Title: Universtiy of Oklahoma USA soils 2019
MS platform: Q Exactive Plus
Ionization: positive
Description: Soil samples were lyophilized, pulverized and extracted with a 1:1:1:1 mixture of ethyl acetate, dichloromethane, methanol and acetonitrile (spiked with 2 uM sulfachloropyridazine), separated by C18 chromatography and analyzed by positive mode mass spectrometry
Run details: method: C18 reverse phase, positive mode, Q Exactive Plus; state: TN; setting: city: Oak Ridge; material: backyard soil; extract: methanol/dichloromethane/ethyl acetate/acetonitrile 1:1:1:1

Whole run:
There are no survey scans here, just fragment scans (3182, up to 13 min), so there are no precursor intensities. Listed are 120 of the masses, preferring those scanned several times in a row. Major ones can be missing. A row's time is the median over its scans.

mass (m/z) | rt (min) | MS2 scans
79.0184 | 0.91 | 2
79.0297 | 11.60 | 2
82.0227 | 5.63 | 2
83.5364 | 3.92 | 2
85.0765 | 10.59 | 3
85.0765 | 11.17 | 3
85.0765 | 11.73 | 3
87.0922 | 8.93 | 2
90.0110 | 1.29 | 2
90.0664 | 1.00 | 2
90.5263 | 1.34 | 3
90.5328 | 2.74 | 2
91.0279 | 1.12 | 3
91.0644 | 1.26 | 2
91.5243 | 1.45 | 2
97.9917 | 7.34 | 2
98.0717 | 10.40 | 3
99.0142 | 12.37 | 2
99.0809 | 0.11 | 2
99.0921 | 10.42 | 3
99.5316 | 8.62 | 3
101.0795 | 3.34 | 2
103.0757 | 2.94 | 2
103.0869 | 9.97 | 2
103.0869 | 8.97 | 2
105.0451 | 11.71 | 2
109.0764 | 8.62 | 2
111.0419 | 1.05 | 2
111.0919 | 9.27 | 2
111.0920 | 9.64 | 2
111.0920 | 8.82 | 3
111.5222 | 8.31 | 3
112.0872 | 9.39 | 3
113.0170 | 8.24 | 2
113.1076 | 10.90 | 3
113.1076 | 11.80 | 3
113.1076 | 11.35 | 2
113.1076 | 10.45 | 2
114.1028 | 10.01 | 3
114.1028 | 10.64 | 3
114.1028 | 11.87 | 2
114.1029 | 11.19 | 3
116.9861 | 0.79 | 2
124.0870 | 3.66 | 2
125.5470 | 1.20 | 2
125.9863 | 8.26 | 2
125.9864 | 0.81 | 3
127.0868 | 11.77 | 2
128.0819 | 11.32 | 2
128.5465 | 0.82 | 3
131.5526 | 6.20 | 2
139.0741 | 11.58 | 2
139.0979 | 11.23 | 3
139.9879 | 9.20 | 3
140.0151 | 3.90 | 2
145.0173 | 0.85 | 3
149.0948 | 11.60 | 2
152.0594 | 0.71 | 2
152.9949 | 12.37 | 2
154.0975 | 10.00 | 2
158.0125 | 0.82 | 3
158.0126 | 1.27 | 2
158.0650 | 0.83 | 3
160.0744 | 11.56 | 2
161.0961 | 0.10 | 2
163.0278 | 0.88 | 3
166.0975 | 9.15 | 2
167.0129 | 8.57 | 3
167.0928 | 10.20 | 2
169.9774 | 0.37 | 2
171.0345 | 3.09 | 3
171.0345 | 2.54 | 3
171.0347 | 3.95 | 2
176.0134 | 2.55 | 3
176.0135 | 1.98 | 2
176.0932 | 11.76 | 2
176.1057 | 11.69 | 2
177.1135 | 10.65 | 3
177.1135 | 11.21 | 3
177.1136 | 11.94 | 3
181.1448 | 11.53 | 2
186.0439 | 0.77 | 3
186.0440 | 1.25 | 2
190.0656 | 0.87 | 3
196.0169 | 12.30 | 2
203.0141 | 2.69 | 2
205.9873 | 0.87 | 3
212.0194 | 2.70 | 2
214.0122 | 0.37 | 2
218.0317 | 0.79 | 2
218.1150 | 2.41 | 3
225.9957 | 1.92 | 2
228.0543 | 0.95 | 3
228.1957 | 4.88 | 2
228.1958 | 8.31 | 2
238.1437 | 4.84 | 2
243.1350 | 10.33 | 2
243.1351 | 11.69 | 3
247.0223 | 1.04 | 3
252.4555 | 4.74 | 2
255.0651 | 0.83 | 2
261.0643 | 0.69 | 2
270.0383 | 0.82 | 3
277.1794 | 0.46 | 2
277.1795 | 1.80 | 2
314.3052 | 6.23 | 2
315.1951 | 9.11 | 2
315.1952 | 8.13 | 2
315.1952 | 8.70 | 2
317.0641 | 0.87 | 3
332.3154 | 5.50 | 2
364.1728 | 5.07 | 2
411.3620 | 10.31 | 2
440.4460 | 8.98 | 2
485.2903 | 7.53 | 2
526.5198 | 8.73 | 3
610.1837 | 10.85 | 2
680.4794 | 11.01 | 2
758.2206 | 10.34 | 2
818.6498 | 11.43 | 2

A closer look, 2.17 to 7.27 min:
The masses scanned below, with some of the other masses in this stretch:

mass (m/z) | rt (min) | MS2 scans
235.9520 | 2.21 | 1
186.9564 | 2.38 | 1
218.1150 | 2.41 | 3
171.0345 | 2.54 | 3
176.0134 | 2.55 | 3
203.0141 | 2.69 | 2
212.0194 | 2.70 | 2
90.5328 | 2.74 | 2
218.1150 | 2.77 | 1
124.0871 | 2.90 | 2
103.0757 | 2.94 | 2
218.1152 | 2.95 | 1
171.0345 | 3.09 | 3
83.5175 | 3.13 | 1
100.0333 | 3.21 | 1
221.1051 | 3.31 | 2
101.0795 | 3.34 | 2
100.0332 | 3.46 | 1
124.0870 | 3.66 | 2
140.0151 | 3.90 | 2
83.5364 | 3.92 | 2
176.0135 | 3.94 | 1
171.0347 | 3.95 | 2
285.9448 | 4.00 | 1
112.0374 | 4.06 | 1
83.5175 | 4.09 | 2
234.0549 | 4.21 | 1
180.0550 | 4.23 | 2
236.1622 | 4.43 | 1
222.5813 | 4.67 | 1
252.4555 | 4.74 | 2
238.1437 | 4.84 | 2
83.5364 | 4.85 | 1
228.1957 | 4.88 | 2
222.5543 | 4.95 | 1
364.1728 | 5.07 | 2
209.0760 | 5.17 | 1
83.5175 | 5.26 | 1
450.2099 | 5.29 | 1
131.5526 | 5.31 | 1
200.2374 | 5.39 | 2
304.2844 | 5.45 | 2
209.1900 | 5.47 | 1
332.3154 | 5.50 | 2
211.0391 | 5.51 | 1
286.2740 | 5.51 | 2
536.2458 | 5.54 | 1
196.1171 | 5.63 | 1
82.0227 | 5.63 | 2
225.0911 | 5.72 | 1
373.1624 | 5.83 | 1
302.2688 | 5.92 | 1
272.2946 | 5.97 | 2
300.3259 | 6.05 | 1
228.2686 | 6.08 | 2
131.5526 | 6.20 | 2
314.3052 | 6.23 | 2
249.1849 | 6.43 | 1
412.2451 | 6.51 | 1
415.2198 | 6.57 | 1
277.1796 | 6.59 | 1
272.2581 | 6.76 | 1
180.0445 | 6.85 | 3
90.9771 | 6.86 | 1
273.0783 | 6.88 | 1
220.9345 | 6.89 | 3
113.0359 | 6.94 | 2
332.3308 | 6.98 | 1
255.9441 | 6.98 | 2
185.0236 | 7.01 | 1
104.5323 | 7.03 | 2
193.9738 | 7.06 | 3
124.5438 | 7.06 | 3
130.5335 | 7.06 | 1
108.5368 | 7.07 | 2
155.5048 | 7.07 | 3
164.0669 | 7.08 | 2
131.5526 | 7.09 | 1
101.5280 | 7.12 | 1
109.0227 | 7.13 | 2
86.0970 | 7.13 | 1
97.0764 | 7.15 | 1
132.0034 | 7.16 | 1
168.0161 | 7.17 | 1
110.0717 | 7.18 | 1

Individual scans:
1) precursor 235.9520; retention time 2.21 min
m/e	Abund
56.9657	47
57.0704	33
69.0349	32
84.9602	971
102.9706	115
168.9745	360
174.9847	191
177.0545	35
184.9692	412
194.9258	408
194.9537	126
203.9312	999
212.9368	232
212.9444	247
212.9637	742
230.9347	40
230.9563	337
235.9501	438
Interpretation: Reads as inorganic or metal-containing ion.

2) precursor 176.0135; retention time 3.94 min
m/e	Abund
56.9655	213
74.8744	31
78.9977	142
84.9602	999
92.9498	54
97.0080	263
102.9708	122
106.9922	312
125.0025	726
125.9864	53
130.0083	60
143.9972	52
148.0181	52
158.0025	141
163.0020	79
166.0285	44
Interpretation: Likely calcium adduct ion: CaC6H6N3O+.

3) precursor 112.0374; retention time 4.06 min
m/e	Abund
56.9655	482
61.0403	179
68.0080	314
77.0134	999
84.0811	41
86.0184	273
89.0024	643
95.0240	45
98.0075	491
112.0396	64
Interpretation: Best ion formula, uncertain: C5H6NO2+. Some main peaks are unassigned, so the spectrum may be mixed.

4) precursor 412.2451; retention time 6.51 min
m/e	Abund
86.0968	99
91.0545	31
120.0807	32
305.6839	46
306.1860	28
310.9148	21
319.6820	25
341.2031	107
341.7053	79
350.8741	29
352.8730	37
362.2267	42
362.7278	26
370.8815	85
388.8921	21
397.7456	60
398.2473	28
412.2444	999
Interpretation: Fragments with one fitting formula: 120.0807 C8H10N+, 91.0545 C7H7+, 86.0968 C5H12N+. Possible markers: 120.0807 (phenylalanine immonium), 91.0545 (benzyl or tropylium), 86.0968 (leucine or isoleucine immonium). Formula: undetermined. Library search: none.

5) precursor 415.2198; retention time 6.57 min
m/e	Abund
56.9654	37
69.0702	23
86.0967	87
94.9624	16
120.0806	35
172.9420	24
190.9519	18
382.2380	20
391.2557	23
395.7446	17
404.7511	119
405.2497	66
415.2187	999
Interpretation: Fragments with one fitting formula: 120.0806 C8H10N+, 86.0967 C5H12N+, 69.0702 C5H9+. Possible markers: 120.0806 (phenylalanine immonium), 86.0967 (leucine or isoleucine immonium). Formula: undetermined. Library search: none.

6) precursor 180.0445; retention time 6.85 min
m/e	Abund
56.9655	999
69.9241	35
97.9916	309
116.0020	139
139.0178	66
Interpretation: Likely calcium adduct ion: CaC6H10N3O+.

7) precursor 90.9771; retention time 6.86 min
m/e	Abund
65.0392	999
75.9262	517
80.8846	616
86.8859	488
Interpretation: Reads as salt cluster ion.

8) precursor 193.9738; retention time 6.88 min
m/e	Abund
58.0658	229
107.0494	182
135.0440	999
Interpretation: Formula: undetermined. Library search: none.

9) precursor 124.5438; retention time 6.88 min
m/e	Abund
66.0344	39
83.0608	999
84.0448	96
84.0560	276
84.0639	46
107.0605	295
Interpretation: Formula: undetermined. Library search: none.

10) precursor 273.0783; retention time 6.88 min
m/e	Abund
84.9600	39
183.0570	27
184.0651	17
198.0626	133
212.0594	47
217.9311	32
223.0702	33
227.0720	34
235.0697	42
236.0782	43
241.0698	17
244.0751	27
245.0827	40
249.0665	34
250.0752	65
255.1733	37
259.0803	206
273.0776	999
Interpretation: Losses from the precursor: CO to 245.0827. Formula: undetermined. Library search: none.

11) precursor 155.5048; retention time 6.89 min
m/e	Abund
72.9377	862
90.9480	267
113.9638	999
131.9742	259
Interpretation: Reads as inorganic or metal-containing ion.

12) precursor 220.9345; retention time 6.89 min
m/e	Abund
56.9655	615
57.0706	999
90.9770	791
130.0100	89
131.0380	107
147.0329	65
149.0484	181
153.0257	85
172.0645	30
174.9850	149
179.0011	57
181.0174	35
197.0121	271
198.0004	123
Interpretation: Reads as inorganic or metal-containing ion. A better scan would help confirm this.

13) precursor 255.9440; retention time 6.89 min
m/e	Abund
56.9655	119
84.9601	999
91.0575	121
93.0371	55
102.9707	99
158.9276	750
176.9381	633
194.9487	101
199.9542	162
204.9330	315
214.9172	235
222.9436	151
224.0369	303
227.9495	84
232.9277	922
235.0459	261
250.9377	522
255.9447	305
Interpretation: Reads as inorganic or metal-containing ion.

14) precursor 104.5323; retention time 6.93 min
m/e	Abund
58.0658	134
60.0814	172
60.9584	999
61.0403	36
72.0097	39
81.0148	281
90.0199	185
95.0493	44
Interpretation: Formula: undetermined. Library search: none.

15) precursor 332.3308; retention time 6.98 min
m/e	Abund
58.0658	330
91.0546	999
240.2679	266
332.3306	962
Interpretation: Peaks explained: 240.2679 C16H34N+, 91.0546 C7H7+, 58.0658 C3H8N+. [M]+ of C23H42N; probably Benzyl-dimethyl-tetradecylammonium, CCCCCCCCCCCCCC[N+](C)(C)Cc1ccccc1 or a near isomer. Class: Benzene and substituted derivatives.

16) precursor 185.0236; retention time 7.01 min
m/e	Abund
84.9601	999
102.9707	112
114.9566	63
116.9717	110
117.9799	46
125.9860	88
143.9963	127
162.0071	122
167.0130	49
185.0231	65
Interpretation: Likely calcium adduct ion: CaC5H9N2O3+.

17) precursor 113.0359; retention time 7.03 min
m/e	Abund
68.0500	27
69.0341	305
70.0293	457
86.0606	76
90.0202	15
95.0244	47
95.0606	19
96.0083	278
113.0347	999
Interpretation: Losses from the precursor: H2O to 95.0244, HNCO to 70.0293. Fragment formulas: 96.0083 C4H2NO2+, 95.0244 C4H3N2O+, 70.0293 C3H4NO+. [M+H]+ of C4H4N2O2; best candidate, uncertain: Uracil, O=c1cc[nH]c(=O)[nH]1.
Structure candidates for C4H4N2O2 [M+H]+, most likely first:
Uracil, O=c1cc[nH]c(=O)[nH]1, p=0.52
something else, p=0.48

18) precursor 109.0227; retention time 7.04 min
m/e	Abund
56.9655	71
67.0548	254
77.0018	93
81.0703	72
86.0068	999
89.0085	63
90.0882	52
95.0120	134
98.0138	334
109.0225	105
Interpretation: Formula: undetermined. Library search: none.

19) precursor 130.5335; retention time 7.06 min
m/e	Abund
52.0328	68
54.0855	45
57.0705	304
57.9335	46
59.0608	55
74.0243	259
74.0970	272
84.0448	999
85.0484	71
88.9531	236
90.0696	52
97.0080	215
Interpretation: Formula: undetermined. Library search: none.

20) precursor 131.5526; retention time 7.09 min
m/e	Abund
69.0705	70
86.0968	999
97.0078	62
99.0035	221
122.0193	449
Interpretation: Formula: undetermined. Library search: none.

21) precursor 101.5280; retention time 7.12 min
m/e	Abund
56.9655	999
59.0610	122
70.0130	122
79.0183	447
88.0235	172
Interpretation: Formula: undetermined. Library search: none.

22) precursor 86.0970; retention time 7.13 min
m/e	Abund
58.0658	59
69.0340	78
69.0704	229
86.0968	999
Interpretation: Losses from the precursor: NH3 to 69.0704, C2H4 to 58.0658. Assigned ions: 69.0704 C5H9+, 58.0658 C3H8N+. Ion C5H12N+, likely [M+H]+ of C5H11N; structure open.
Structure candidates for C5H11N [M+H]+, most likely first:
Piperidine, C1CCNCC1, p=0.41
3-methylbutan-1-imine, CC(C)CC=N, p=0.10
2-methylbutan-1-imine, CCC(C)C=N, p=0.04
something else, p=0.45

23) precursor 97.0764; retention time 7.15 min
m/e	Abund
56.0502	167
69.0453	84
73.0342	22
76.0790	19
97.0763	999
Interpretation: Losses from the precursor: C2H4 to 69.0453. Peaks explained: 69.0453 C3H5N2+, 56.0502 C3H6N+. Best ion formula, uncertain: C5H9N2+.

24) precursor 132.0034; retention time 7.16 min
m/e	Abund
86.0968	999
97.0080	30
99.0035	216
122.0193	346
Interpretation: Likely magnesium adduct ion: MgC4H5O2Na+.

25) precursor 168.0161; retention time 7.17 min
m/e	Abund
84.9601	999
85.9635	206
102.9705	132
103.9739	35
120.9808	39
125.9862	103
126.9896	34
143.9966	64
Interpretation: Reads as inorganic or metal-containing ion.

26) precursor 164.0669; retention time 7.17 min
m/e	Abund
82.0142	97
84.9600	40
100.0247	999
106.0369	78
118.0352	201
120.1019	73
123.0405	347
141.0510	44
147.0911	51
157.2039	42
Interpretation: Likely magnesium adduct ion: MgC6H10N3O+.

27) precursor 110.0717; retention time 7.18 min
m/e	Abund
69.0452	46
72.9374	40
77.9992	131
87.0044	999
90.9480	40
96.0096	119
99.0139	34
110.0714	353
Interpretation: Ion C5H8N3+, likely [M+H]+ of C5H7N3; structure open. Some main peaks are unassigned, so the spectrum may be mixed.

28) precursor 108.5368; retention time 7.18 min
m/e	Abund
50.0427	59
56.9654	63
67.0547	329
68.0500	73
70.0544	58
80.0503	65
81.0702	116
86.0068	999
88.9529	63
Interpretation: Formula: undetermined. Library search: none.

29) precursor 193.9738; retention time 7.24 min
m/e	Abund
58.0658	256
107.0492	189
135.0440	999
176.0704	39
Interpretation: Formula: undetermined. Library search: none.

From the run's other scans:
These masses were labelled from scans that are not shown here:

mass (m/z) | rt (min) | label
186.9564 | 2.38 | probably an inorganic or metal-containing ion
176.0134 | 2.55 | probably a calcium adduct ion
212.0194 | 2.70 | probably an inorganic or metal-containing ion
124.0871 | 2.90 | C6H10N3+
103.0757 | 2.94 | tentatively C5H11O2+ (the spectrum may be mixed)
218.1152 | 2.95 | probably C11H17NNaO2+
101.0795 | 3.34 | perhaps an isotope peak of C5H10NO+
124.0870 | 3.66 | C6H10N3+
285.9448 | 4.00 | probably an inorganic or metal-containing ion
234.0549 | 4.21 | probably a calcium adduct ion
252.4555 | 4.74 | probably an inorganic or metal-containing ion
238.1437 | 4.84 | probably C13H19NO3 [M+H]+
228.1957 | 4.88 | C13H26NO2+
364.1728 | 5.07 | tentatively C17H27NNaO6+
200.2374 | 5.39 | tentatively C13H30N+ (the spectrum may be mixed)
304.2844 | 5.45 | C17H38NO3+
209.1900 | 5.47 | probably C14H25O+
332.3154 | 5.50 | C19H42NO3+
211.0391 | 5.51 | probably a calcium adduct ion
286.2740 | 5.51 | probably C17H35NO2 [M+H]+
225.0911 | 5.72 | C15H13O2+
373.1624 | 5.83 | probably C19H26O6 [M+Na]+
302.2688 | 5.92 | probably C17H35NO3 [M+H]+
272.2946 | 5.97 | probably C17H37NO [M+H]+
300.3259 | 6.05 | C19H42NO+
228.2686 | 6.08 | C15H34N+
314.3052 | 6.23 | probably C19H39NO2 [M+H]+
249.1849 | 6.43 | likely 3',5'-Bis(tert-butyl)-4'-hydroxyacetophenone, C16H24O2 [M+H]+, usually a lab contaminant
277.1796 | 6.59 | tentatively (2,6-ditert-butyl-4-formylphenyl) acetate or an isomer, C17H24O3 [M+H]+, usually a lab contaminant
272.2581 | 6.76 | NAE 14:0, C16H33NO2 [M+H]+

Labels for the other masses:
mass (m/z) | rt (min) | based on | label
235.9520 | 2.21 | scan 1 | probably an inorganic or metal-containing ion
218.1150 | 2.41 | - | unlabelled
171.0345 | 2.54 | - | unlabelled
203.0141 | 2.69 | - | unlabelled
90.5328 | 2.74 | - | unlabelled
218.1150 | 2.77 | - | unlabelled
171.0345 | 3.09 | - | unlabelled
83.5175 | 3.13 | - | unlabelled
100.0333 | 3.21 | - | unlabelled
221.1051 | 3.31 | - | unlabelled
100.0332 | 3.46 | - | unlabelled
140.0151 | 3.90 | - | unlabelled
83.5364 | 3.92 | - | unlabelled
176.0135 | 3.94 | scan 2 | probably a calcium adduct ion
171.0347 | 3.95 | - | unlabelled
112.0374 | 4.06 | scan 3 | tentatively C5H6NO2+ (the spectrum may be mixed)
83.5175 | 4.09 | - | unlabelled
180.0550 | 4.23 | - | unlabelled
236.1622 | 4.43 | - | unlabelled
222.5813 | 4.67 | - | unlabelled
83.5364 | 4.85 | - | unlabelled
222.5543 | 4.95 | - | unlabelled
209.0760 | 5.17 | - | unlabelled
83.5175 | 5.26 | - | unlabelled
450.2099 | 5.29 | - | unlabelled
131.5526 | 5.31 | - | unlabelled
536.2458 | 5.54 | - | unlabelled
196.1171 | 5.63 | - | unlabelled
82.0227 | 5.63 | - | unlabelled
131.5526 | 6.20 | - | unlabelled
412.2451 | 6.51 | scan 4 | unlabelled
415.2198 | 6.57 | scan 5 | unlabelled
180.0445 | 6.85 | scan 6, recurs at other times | probably a calcium adduct ion (perhaps background, or a peak's tail)
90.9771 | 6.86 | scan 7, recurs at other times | probably a salt cluster ion (perhaps background, or a peak's tail)
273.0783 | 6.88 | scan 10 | unlabelled
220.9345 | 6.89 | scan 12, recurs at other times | probably an inorganic or metal-containing ion (perhaps background, or a peak's tail)
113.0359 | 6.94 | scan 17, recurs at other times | tentatively Uracil, C4H4N2O2 [M+H]+ (perhaps background, or a peak's tail)
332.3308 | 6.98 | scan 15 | likely Benzyl-dimethyl-tetradecylammonium or an isomer, C23H42N [M]+, usually a lab contaminant
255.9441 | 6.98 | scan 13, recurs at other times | probably an inorganic or metal-containing ion (perhaps background, or a peak's tail)
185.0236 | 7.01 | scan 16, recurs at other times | probably a calcium adduct ion (perhaps background, or a peak's tail)
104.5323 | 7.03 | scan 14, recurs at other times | unlabelled (perhaps background, or a peak's tail)
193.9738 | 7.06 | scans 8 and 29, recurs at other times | unlabelled (perhaps background, or a peak's tail)
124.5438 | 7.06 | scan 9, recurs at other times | unlabelled (perhaps background, or a peak's tail)
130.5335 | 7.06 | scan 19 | unlabelled
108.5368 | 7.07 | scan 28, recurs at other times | unlabelled (perhaps background, or a peak's tail)
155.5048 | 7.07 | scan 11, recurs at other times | probably an inorganic or metal-containing ion (perhaps background, or a peak's tail)
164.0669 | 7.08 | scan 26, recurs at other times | probably a magnesium adduct ion (perhaps background, or a peak's tail)
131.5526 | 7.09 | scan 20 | unlabelled
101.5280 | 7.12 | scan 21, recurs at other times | unlabelled (perhaps background, or a peak's tail)
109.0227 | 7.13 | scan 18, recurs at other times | unlabelled (perhaps background, or a peak's tail)
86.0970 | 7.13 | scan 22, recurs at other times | probably C5H11N [M+H]+ (perhaps background, or a peak's tail)
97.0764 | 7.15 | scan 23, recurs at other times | tentatively C5H9N2+ (perhaps background, or a peak's tail)
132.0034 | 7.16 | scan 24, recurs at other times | probably a magnesium adduct ion (perhaps background, or a peak's tail)
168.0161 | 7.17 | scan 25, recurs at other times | probably an inorganic or metal-containing ion (perhaps background, or a peak's tail)
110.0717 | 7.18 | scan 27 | probably C5H7N3 [M+H]+ (the spectrum may be mixed)